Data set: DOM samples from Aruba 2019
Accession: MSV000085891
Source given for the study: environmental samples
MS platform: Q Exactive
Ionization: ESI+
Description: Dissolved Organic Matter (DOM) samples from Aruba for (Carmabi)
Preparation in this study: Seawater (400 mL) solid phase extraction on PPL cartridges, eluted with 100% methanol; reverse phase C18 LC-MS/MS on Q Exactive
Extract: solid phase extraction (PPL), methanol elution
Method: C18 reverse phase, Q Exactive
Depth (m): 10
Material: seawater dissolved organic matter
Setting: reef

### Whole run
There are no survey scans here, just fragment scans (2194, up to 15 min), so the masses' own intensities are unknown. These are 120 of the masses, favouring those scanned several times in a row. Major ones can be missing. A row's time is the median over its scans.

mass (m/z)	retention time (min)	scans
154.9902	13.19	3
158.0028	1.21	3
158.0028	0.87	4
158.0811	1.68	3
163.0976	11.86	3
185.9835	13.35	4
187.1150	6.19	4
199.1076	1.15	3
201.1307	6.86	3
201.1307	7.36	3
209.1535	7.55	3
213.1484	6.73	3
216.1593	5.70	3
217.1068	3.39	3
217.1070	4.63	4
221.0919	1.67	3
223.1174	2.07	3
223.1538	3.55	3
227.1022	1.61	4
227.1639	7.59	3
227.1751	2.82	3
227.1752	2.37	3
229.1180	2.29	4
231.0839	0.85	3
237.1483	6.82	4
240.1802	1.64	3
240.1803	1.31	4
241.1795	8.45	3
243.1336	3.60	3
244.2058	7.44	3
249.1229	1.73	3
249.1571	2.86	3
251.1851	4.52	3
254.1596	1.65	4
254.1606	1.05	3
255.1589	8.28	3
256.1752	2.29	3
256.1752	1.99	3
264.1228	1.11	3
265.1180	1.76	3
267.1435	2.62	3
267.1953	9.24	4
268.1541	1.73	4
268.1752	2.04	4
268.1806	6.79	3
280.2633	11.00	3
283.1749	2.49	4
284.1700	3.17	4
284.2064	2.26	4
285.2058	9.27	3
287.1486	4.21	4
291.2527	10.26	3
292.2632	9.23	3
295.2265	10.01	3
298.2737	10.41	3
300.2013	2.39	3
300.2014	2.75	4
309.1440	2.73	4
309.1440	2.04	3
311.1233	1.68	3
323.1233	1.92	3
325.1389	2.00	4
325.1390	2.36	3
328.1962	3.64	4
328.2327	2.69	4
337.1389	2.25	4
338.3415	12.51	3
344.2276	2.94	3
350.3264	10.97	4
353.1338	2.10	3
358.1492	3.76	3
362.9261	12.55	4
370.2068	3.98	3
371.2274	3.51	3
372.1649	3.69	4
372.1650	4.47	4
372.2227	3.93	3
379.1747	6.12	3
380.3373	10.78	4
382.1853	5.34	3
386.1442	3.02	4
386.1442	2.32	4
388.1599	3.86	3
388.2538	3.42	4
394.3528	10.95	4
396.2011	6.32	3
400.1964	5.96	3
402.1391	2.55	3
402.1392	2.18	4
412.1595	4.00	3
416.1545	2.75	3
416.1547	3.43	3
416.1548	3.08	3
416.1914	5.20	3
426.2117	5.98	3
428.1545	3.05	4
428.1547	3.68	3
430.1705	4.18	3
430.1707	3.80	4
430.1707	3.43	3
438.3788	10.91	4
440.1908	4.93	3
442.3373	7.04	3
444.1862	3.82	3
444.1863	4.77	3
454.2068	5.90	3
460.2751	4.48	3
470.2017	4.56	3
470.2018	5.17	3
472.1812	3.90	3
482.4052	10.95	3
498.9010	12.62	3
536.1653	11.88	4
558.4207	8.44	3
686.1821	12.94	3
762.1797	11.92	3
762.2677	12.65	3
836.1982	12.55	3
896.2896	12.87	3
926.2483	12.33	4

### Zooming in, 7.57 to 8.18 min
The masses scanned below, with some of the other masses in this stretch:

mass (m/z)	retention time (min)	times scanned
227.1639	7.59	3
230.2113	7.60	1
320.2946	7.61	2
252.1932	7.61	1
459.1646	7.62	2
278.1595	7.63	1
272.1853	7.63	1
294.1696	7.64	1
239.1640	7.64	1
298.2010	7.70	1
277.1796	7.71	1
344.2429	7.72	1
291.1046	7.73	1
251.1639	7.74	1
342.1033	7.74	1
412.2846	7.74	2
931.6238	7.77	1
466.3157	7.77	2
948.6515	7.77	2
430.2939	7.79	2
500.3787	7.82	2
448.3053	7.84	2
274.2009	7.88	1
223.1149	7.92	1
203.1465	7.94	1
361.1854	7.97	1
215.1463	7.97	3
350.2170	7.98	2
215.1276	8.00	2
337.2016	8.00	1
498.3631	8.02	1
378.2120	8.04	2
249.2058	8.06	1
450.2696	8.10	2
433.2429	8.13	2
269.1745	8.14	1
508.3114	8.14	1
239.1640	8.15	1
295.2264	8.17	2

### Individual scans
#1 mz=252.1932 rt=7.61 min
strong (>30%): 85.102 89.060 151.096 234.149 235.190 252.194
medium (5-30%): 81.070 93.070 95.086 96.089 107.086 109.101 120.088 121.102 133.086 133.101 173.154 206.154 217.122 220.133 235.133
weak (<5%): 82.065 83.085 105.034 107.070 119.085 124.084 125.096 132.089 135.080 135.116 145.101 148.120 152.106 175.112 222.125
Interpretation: Ion C13H27NNaO2+, likely [M+Na]+ of C13H27NO2; structure open. Confidence 0.76. Class: Fatty Acyls. Another ion of the same compound would help confirm this.
Peak formulas, by exact mass: m/z 81.070 C6H9+ | m/z 82.065 C5H8N+ | m/z 83.085 C6H11+ (loss of C7H16NNaO2) | m/z 85.102 C6H13+ (loss of C7H14NNaO2) | m/z 93.070 C7H9+ | m/z 95.086 C7H11+ | m/z 107.086 C8H11+ | m/z 109.101 C8H13+ | m/z 121.102 C9H13+ | m/z 125.096 C8H13O+ | m/z 133.101 C10H13+ | m/z 135.116 C10H15+ | m/z 173.154 C10H21O2+ (loss of C3H6NNa) | m/z 252.194 C13H27NNaO2+ (precursor)

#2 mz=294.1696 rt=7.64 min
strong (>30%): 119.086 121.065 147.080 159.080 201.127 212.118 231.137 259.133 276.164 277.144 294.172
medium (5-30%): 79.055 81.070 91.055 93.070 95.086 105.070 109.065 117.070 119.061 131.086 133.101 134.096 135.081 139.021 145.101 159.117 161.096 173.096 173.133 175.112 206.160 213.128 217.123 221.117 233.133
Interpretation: Neutral losses: NH3 to 277.144, H2O + NH3 to 259.133. Ranked ion formulas (unconfirmed): C16H24NO4+ 0.90. Assuming C16H24NO4+: fragments: 277.144 C16H21O4+, 259.133 C16H19O3+, 221.117 C13H17O3+, 217.123 C14H17O2+, 213.128 C15H17O+, 201.127 C14H17O+, 175.112 C12H15O+, 173.133 C13H17+, 173.096 C12H13O+, 161.096 C11H13O+, 159.117 C12H15+, 159.080 C11H11O+, 147.080 C10H11O+, 145.101 C11H13+, 135.081 C9H11O+, 133.101 C10H13+, 131.086 C10H11+, 121.065 C8H9O+, 119.086 C9H11+, 117.070 C9H9+, 109.065 C7H9O+, 105.070 C8H9+, 95.086 C7H11+, 93.070 C7H9+, 91.055 C7H7+, 81.070 C6H9+, 79.055 C6H7+. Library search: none. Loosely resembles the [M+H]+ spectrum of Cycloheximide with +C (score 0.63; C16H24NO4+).

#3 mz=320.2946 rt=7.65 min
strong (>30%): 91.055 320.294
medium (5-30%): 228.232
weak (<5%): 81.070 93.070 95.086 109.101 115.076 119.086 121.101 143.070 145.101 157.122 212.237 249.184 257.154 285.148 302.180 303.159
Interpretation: The ion is C21H38NO+. Confidence 1.00. Class: Benzene and substituted derivatives.
Structure candidates for C21H38NO [M]+, most likely first: benzyl-(2-hydroxydodecyl)-dimethylazanium, CCCCCCCCCCC(O)C[N+](C)(C)Cc1ccccc1: 18% | benzyl-(12-hydroxydodecyl)-dimethylazanium, C[N+](C)(CCCCCCCCCCCCO)Cc1ccccc1: 12% | benzyl-(11-hydroxydodecyl)-dimethylazanium, CC(O)CCCCCCCCCC[N+](C)(C)Cc1ccccc1: 5% | something else: 65%
Peak formulas, by exact mass: m/z 91.055 C7H7+ | m/z 109.101 C8H13+ | m/z 119.086 C9H11+ | m/z 212.237 C14H30N+ (loss of C7H8O) | m/z 228.232 C14H30NO+ (loss of C7H8) | m/z 320.294 C21H38NO+ (precursor)

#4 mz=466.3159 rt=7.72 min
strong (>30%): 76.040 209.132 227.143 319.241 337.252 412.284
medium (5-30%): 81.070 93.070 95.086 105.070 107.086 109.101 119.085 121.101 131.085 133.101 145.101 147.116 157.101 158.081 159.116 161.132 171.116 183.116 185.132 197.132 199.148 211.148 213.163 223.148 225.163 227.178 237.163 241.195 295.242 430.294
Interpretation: Level 2: glycocholic acid | C26H43NO6 | [M+H]+ | CC(CCC(=O)NCC(=O)O)C1CCC2C3C(O)CC4CC(O)CCC4(C)C3CC(O)C12C. Class: Lipids and lipid-like molecules > Steroids and steroid derivatives.
Peak formulas, by exact mass: m/z 76.040 C2H6NO2+ | m/z 81.070 C6H9+ | m/z 93.070 C7H9+ | m/z 95.086 C7H11+ | m/z 105.070 C8H9+ | m/z 107.086 C8H11+ | m/z 109.101 C8H13+ | m/z 119.085 C9H11+ | m/z 121.101 C9H13+ | m/z 131.085 C10H11+ | m/z 133.101 C10H13+ | m/z 145.101 C11H13+ | m/z 147.116 C11H15+ | m/z 157.101 C12H13+ | m/z 158.081 C7H12NO3+ from *C(C)CCC(=O)NCC(=O)O | m/z 159.116 C12H15+ | m/z 161.132 C12H17+ | m/z 171.116 C13H15+ | m/z 183.116 C14H15+ | m/z 185.132 C14H17+ | m/z 197.132 C15H17+ | m/z 199.148 C15H19+ | m/z 209.132 C16H17+ | m/z 211.148 C16H19+ | m/z 213.163 C16H21+ | m/z 223.148 C17H19+ | m/z 225.163 C17H21+ | m/z 227.143 C16H19O+ | m/z 241.195 C18H25+ | m/z 412.284 C23H40O6+•

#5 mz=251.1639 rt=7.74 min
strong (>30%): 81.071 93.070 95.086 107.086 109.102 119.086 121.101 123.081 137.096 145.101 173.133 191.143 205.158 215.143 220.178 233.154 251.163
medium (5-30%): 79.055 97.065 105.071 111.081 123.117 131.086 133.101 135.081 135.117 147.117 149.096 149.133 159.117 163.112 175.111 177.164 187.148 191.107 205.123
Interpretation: The ion is C15H23O3+. Confidence 1.00.
Peak formulas, by exact mass: m/z 79.055 C6H7+ (loss of C9H16O3) | m/z 81.071 C6H9+ (loss of C9H14O3) | m/z 93.070 C7H9+ (loss of C8H14O3) | m/z 95.086 C7H11+ (loss of C8H12O3) | m/z 97.065 C6H9O+ (loss of C9H14O2) | m/z 105.071 C8H9+ (loss of C7H14O3) | m/z 107.086 C8H11+ (loss of C7H12O3) | m/z 109.102 C8H13+ (loss of C7H10O3) | m/z 111.081 C7H11O+ (loss of C8H12O2) | m/z 119.086 C9H11+ (loss of C6H12O3) | m/z 121.101 C9H13+ (loss of C6H10O3) | m/z 123.081 C8H11O+ (loss of C7H12O2) | m/z 123.117 C9H15+ (loss of C6H8O3) | m/z 131.086 C10H11+ (loss of C5H12O3) | m/z 133.101 C10H13+ (loss of C5H10O3) | m/z 135.081 C9H11O+ (loss of C6H12O2) | m/z 135.117 C10H15+ (loss of C5H8O3) | m/z 137.096 C9H13O+ (loss of C6H10O2) | m/z 145.101 C11H13+ (loss of C4H10O3) | m/z 147.117 C11H15+ (loss of C4H8O3) | m/z 149.096 C10H13O+ (loss of C5H10O2) | m/z 149.133 C11H17+ (loss of C4H6O3) | m/z 159.117 C12H15+ (loss of C3H8O3) | m/z 163.112 C11H15O+ (loss of C4H8O2) | m/z 173.133 C13H17+ (loss of C2H6O3) | m/z 175.111 C12H15O+ (loss of C3H8O2) | m/z 177.164 C13H21+ (loss of C2H2O3) | m/z 187.148 C14H19+ (loss of CH2O2 + H2O) | m/z 191.107 C12H15O2+ (loss of C3H8O) | m/z 191.143 C13H19O+ (loss of C2H4O2) | m/z 205.123 C13H17O2+ (loss of C2H6O) | m/z 205.158 C14H21O+ (loss of CH2O2) | m/z 215.143 C15H19O+ (loss of 2 H2O) | m/z 233.154 C15H21O2+ (loss of H2O) | m/z 251.163 C15H23O3+ (precursor)

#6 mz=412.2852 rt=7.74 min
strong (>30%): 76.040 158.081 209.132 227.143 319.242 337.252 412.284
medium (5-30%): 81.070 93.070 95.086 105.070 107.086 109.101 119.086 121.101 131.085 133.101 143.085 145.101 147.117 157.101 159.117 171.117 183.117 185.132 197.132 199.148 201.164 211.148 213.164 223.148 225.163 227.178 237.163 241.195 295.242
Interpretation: Ion C26H38NO3+, likely [M+H-2H2O]+ of C26H41NO5; structure open. Confidence 0.90. Class: Steroids and steroid derivatives.
Peak formulas, by exact mass: m/z 76.040 C2H6NO2+ | m/z 81.070 C6H9+ | m/z 93.070 C7H9+ | m/z 95.086 C7H11+ | m/z 105.070 C8H9+ | m/z 107.086 C8H11+ | m/z 109.101 C8H13+ | m/z 119.086 C9H11+ | m/z 121.101 C9H13+ | m/z 131.085 C10H11+ | m/z 133.101 C10H13+ | m/z 143.085 C11H11+ | m/z 145.101 C11H13+ | m/z 147.117 C11H15+ | m/z 157.101 C12H13+ | m/z 158.081 C7H12NO3+ | m/z 159.117 C12H15+ | m/z 171.117 C13H15+ | m/z 183.117 C14H15+ | m/z 185.132 C14H17+ | m/z 197.132 C15H17+ | m/z 199.148 C15H19+ | m/z 201.164 C15H21+ | m/z 209.132 C16H17+ | m/z 211.148 C16H19+ | m/z 213.164 C16H21+ (loss of C10H17NO3) | m/z 223.148 C17H19+ (loss of C9H19NO3) | m/z 225.163 C17H21+ (loss of C9H17NO3) | m/z 227.143 C16H19O+ (loss of C10H19NO2) | m/z 237.163 C18H21+ (loss of C8H17NO3) | m/z 241.195 C18H25+ (loss of C8H13NO3) | m/z 295.242 C22H31+ (loss of C4H7NO3) | m/z 319.242 C24H31+ (loss of C2H7NO3) | m/z 337.252 C24H33O+ (loss of C2H5NO2) | m/z 412.284 C26H38NO3+ (precursor)

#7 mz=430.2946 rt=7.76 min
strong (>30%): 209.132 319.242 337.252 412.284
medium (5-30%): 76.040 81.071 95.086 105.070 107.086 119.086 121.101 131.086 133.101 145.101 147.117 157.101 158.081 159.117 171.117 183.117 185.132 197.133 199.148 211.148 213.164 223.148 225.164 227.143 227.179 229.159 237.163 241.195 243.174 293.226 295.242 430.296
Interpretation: Elutes with scan 4, and the two masses fit one molecule, C26H43NO6, as [M+H]+ there and [M+H-2H2O]+ here. So this ion is probably C26H40NO4+.
Peak formulas, by exact mass: m/z 76.040 C2H6NO2+ | m/z 81.071 C6H9+ | m/z 95.086 C7H11+ | m/z 105.070 C8H9+ | m/z 107.086 C8H11+ | m/z 119.086 C9H11+ | m/z 121.101 C9H13+ | m/z 131.086 C10H11+ | m/z 133.101 C10H13+ | m/z 145.101 C11H13+ | m/z 147.117 C11H15+ | m/z 157.101 C12H13+ | m/z 158.081 C7H12NO3+ | m/z 159.117 C12H15+ | m/z 171.117 C13H15+ | m/z 183.117 C14H15+ | m/z 185.132 C14H17+ | m/z 197.133 C15H17+ | m/z 199.148 C15H19+ | m/z 209.132 C16H17+ | m/z 211.148 C16H19+ | m/z 213.164 C16H21+ | m/z 223.148 C17H19+ | m/z 225.164 C17H21+ | m/z 227.143 C16H19O+ | m/z 229.159 C16H21O+ | m/z 237.163 C18H21+ (loss of C8H19NO4) | m/z 241.195 C18H25+ (loss of C8H15NO4) | m/z 243.174 C17H23O+ (loss of C9H17NO3) | m/z 293.226 C22H29+ (loss of C4H11NO4) | m/z 295.242 C22H31+ (loss of C4H9NO4) | m/z 319.242 C24H31+ | m/z 337.252 C24H33O+ (loss of C2H7NO3) | m/z 412.284 C26H38NO3+ (loss of H2O) | m/z 430.296 C26H40NO4+ (precursor)

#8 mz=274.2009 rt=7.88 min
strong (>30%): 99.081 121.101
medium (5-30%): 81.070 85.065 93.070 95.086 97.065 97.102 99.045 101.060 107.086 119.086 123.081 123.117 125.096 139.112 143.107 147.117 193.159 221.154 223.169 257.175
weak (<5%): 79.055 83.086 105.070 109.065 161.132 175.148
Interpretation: The ion is C14H28NO4+. Confidence 0.98.
Peak formulas, by exact mass: m/z 81.070 C6H9+ (loss of C8H19NO4) | m/z 85.065 C5H9O+ (loss of C9H19NO3) | m/z 93.070 C7H9+ | m/z 95.086 C7H11+ (loss of C7H17NO4) | m/z 97.065 C6H9O+ (loss of C8H19NO3) | m/z 97.102 C7H13+ (loss of C7H15NO4) | m/z 99.045 C5H7O2+ (loss of C9H21NO2) | m/z 99.081 C6H11O+ (loss of C8H17NO3) | m/z 101.060 C5H9O2+ (loss of C9H19NO2) | m/z 107.086 C8H11+ | m/z 119.086 C9H11+ | m/z 121.101 C9H13+ | m/z 123.081 C8H11O+ | m/z 123.117 C9H15+ (loss of C5H13NO4) | m/z 125.096 C8H13O+ (loss of C6H15NO3) | m/z 139.112 C9H15O+ (loss of C5H13NO3) | m/z 143.107 C8H15O2+ (loss of C6H13NO2) | m/z 147.117 C11H15+ | m/z 193.159 C13H21O+ | m/z 221.154 C14H21O2+ (loss of 2 H2O + NH3) | m/z 257.175 C14H25O4+ (loss of NH3)

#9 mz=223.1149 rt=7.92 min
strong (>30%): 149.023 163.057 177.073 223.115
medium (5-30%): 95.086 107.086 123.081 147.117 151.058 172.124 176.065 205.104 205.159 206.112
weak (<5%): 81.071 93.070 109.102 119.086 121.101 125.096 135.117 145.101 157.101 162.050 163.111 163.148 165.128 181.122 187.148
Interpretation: Ion C13H19OS+, likely [M+H]+ of C13H18OS; structure open. A better scan would help confirm this. Confidence 0.86.
Peak formulas, by exact mass: m/z 81.071 C6H9+ (loss of C7H10OS) | m/z 95.086 C7H11+ (loss of C6H8OS) | m/z 107.086 C8H11+ (loss of C5H8OS) | m/z 109.102 C8H13+ (loss of C5H6OS) | m/z 121.101 C9H13+ (loss of C4H6OS) | m/z 123.081 C8H11O+ (loss of C5H8S) | m/z 147.117 C11H15+ (loss of C2H4OS) | m/z 151.058 C9H11S+ (loss of C4H8O) | m/z 157.101 C12H13+ | m/z 163.057 C10H11S+ (loss of C3H8O) | m/z 172.124 C13H16+• | m/z 177.073 C11H13S+ (loss of C2H6O) | m/z 205.104 C13H17S+ (loss of H2O) | m/z 223.115 C13H19OS+ (precursor)

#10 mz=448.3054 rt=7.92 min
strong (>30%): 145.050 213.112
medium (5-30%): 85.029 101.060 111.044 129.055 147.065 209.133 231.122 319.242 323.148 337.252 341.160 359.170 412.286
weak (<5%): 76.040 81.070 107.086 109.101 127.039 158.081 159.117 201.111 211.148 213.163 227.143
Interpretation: This mass peaks at the same time as that of scan 4, and the two masses fit one molecule, C26H43NO6, as [M+H]+ there and [M+H-H2O]+ here. The ion is then C26H42NO5+.
Peak formulas, by exact mass: m/z 85.029 C4H5O2+ | m/z 101.060 C5H9O2+ | m/z 111.044 C6H7O2+ | m/z 127.039 C6H7O3+ | m/z 129.055 C6H9O3+ | m/z 145.050 C6H9O4+ | m/z 147.065 C6H11O4+ | m/z 209.133 C16H17+ | m/z 213.112 C11H17O4+ | m/z 227.143 C16H19O+ | m/z 231.122 C11H19O5+ | m/z 319.242 C24H31+ | m/z 412.286 C26H38NO3+ (loss of 2 H2O)

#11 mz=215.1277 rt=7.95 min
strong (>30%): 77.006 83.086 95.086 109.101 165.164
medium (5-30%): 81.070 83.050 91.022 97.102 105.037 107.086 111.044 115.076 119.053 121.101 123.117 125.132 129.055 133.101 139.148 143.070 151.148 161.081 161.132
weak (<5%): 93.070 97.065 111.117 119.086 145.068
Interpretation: The ion is C11H19O4+. May be an in-source fragment. Confidence 0.99.
Peak formulas, by exact mass: m/z 81.070 C6H9+ (loss of C5H10O4) | m/z 83.050 C5H7O+ (loss of C6H12O3) | m/z 83.086 C6H11+ (loss of C5H8O4) | m/z 93.070 C7H9+ (loss of C4H10O4) | m/z 95.086 C7H11+ (loss of C4H8O4) | m/z 97.065 C6H9O+ (loss of C5H10O3) | m/z 97.102 C7H13+ (loss of C4H6O4) | m/z 107.086 C8H11+ (loss of C3H8O4) | m/z 109.101 C8H13+ (loss of C3H6O4) | m/z 111.044 C6H7O2+ (loss of C5H12O2) | m/z 115.076 C6H11O2+ (loss of C5H8O2) | m/z 121.101 C9H13+ (loss of C2H6O4) | m/z 123.117 C9H15+ (loss of C2H4O4) | m/z 125.132 C9H17+ (loss of C2H2O4) | m/z 129.055 C6H9O3+ (loss of C5H10O) | m/z 133.101 C10H13+ | m/z 143.070 C7H11O3+ (loss of C4H8O) | m/z 161.081 C7H13O4+ (loss of C4H6)

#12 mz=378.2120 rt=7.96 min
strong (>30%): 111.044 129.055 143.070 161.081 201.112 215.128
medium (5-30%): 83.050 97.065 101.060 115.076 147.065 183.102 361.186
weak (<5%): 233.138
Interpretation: Ion C17H32NO8+, likely [M+NH4]+ of C17H28O8; structure open. Confidence 1.00. Class: Carboxylic acids and derivatives.
Structure candidates for C17H28O8 [M+NH4]+, most likely first: COC(=O)CCCCC(=O)OCCCCOC(=O)CCCCC(=O)O (in silico): 7% | O=C(O)CCCCCC(=O)OCCCCOC(=O)CCCCC(=O)O (in silico): 4% | something else: 89%
Peak formulas, by exact mass: m/z 83.050 C5H7O+ | m/z 97.065 C6H9O+ | m/z 101.060 C5H9O2+ | m/z 111.044 C6H7O2+ | m/z 115.076 C6H11O2+ | m/z 129.055 C6H9O3+ | m/z 143.070 C7H11O3+ | m/z 147.065 C6H11O4+ | m/z 161.081 C7H13O4+ | m/z 183.102 C10H15O3+ (loss of C7H17NO5) | m/z 201.112 C10H17O4+ (loss of C7H15NO4) | m/z 215.128 C11H19O4+ (loss of C6H13NO4) | m/z 361.186 C17H29O8+ (loss of NH3)

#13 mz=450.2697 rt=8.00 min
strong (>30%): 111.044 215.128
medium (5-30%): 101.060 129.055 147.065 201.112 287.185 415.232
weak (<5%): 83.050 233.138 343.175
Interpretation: Ion C21H40NO9+, likely [M+NH4]+ of C21H36O9; structure open. Confidence 0.99.
Peak formulas, by exact mass: m/z 83.050 C5H7O+ | m/z 101.060 C5H9O2+ | m/z 111.044 C6H7O2+ | m/z 129.055 C6H9O3+ | m/z 147.065 C6H11O4+ | m/z 201.112 C10H17O4+ | m/z 215.128 C11H19O4+ | m/z 287.185 C15H27O5+ (loss of C6H13NO4) | m/z 415.232 C21H35O8+ (loss of H2O + NH3)

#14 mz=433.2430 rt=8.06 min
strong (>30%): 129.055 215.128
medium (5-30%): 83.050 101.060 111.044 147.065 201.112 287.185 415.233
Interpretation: Elutes with scan 13, and the two masses fit one molecule, C21H36O9, as [M+NH4]+ there and [M+H]+ here. So this ion is probably C21H37O9+.
Peak formulas, by exact mass: m/z 83.050 C5H7O+ | m/z 101.060 C5H9O2+ | m/z 111.044 C6H7O2+ | m/z 129.055 C6H9O3+ | m/z 147.065 C6H11O4+ | m/z 201.112 C10H17O4+ | m/z 215.128 C11H19O4+ | m/z 287.185 C15H27O5+ (loss of C6H10O4) | m/z 415.233 C21H35O8+ (loss of H2O)

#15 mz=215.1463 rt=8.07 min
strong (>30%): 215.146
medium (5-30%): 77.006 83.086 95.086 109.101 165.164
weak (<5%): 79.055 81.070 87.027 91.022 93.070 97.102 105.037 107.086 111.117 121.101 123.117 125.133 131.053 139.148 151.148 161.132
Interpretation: The ion is C12H23OS+. Confidence 1.00.
Peak formulas, by exact mass: m/z 77.006 C2H5OS+ (loss of C10H18) | m/z 81.070 C6H9+ (loss of C6H14OS) | m/z 83.086 C6H11+ (loss of C6H12OS) | m/z 91.022 C3H7OS+ (loss of C9H16) | m/z 95.086 C7H11+ (loss of C5H12OS) | m/z 97.102 C7H13+ (loss of C5H10OS) | m/z 105.037 C4H9OS+ (loss of C8H14) | m/z 107.086 C8H11+ | m/z 109.101 C8H13+ (loss of C4H10OS) | m/z 111.117 C8H15+ (loss of C4H8OS) | m/z 121.101 C9H13+ | m/z 123.117 C9H15+ (loss of C3H8OS) | m/z 125.133 C9H17+ (loss of C3H6OS) | m/z 131.053 C6H11OS+ (loss of C6H12) | m/z 139.148 C10H19+ (loss of C2H4OS) | m/z 151.148 C11H19+ (loss of CH4OS) | m/z 161.132 C12H17+ | m/z 165.164 C12H21+ (loss of H2OS) | m/z 215.146 C12H23OS+ (precursor)

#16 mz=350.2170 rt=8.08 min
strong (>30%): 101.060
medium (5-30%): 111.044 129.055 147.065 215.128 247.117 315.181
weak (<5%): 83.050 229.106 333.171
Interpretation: Ion C16H32NO7+, likely [M+NH4]+ of C16H28O7; structure open. Confidence 0.96.
Peak formulas, by exact mass: m/z 101.060 C5H9O2+ | m/z 111.044 C6H7O2+ | m/z 129.055 C6H9O3+ | m/z 147.065 C6H11O4+ | m/z 215.128 C11H19O4+ (loss of C5H13NO3) | m/z 247.117 C11H19O6+ (loss of C5H13NO) | m/z 315.181 C16H27O6+ (loss of H2O + NH3)

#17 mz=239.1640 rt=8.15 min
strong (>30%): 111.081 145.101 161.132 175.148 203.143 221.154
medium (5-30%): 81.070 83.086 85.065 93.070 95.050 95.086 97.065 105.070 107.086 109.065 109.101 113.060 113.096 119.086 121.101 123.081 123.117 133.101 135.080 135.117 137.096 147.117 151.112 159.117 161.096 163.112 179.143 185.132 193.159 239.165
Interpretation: Ion C14H23O3+, likely [M+H]+ of C14H22O3; structure open. Confidence 0.71.
Peak formulas, by exact mass: m/z 81.070 C6H9+ (loss of C8H14O3) | m/z 83.086 C6H11+ (loss of C8H12O3) | m/z 85.065 C5H9O+ (loss of C9H14O2) | m/z 93.070 C7H9+ (loss of C7H14O3) | m/z 95.050 C6H7O+ (loss of C8H16O2) | m/z 95.086 C7H11+ (loss of C7H12O3) | m/z 97.065 C6H9O+ (loss of C8H14O2) | m/z 105.070 C8H9+ (loss of C6H14O3) | m/z 107.086 C8H11+ (loss of C6H12O3) | m/z 109.065 C7H9O+ (loss of C7H14O2) | m/z 109.101 C8H13+ (loss of C6H10O3) | m/z 111.081 C7H11O+ (loss of C7H12O2) | m/z 113.060 C6H9O2+ (loss of C8H14O) | m/z 113.096 C7H13O+ (loss of C7H10O2) | m/z 119.086 C9H11+ (loss of C5H12O3) | m/z 121.101 C9H13+ (loss of C5H10O3) | m/z 123.081 C8H11O+ (loss of C6H12O2) | m/z 123.117 C9H15+ (loss of C5H8O3) | m/z 133.101 C10H13+ (loss of C4H10O3) | m/z 135.080 C9H11O+ (loss of C5H12O2) | m/z 135.117 C10H15+ (loss of C4H8O3) | m/z 137.096 C9H13O+ (loss of C5H10O2) | m/z 145.101 C11H13+ | m/z 147.117 C11H15+ (loss of C3H8O3) | m/z 151.112 C10H15O+ (loss of C4H8O2) | m/z 159.117 C12H15+ | m/z 161.096 C11H13O+ | m/z 161.132 C12H17+ (loss of C2H6O3) | m/z 163.112 C11H15O+ (loss of C3H8O2) | m/z 175.148 C13H19+ (loss of CH2O2 + H2O) | m/z 179.143 C12H19O+ (loss of C2H4O2) | m/z 185.132 C14H17+ (loss of 3 H2O) | m/z 193.159 C13H21O+ (loss of CH2O2) | m/z 203.143 C14H19O+ (loss of 2 H2O) | m/z 221.154 C14H21O2+ (loss of H2O) | m/z 239.165 C14H23O3+ (precursor)

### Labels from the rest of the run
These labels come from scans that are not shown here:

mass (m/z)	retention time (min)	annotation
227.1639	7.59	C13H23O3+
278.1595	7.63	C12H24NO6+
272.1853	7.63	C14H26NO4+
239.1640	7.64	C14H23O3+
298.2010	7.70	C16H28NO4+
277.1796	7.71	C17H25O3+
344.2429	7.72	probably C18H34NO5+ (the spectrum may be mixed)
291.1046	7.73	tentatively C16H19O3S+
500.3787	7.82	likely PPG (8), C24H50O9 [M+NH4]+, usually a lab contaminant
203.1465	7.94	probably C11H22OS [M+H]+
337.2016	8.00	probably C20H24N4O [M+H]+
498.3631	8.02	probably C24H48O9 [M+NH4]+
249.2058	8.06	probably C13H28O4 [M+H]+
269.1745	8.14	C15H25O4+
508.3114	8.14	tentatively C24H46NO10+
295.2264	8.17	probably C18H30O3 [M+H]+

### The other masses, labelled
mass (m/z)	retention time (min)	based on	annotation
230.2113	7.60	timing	probably [M+H]+ of the molecule that gives 252.1932 (C13H27NO2)
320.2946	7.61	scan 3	C21H38NO+
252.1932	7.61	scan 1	probably C13H27NO2 [M+Na]+
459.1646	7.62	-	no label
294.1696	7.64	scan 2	no label
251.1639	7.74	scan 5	C15H23O3+
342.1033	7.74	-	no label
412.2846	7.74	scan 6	probably C26H41NO5 [M+H-2H2O]+
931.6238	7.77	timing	probably [2M+H]+ of the molecule that gives 466.3157 (putatively glycocholic acid)
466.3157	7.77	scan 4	putatively glycocholic acid, C26H43NO6 [M+H]+
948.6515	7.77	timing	probably [2M+NH4]+ of the molecule that gives 466.3157 (putatively glycocholic acid)
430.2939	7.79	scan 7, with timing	probably [M+H-2H2O]+ of the molecule that gives 466.3157 (putatively glycocholic acid)
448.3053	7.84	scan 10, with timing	probably [M+H-H2O]+ of the molecule that gives 466.3157 (putatively glycocholic acid)
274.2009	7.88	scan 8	C14H28NO4+
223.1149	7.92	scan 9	probably C13H18OS [M+H]+
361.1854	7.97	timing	probably [M+H]+ of the molecule that gives 378.2120 (C17H28O8)
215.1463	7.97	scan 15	C12H23OS+
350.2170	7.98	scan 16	probably C16H28O7 [M+NH4]+
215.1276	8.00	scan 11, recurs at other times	C11H19O4+ (perhaps background, or a peak's tail)
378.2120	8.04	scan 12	probably C17H28O8 [M+NH4]+
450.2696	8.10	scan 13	probably C21H36O9 [M+NH4]+
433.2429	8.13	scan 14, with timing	probably [M+H]+ of the molecule that gives 450.2696 (C21H36O9)
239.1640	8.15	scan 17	probably C14H22O3 [M+H]+

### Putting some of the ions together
- At 7.61 min, 2 masses probably come from one molecule, C13H27NO2: 252.1932 [M+Na]+ and 230.2113 [M+H]+.
- At 7.77 min, 5 masses probably come from one molecule, putatively glycocholic acid (C26H43NO6): 466.3157 [M+H]+, 448.3053 [M+H-H2O]+, 430.2939 [M+H-2H2O]+, 931.6238 [2M+H]+ and 948.6515 [2M+NH4]+.
- At 8.04 min, 2 masses probably come from one molecule, C17H28O8: 378.2120 [M+NH4]+ and 361.1854 [M+H]+.
- At 8.10 min, 2 masses probably come from one molecule, C21H36O9: 450.2696 [M+NH4]+ and 433.2429 [M+H]+.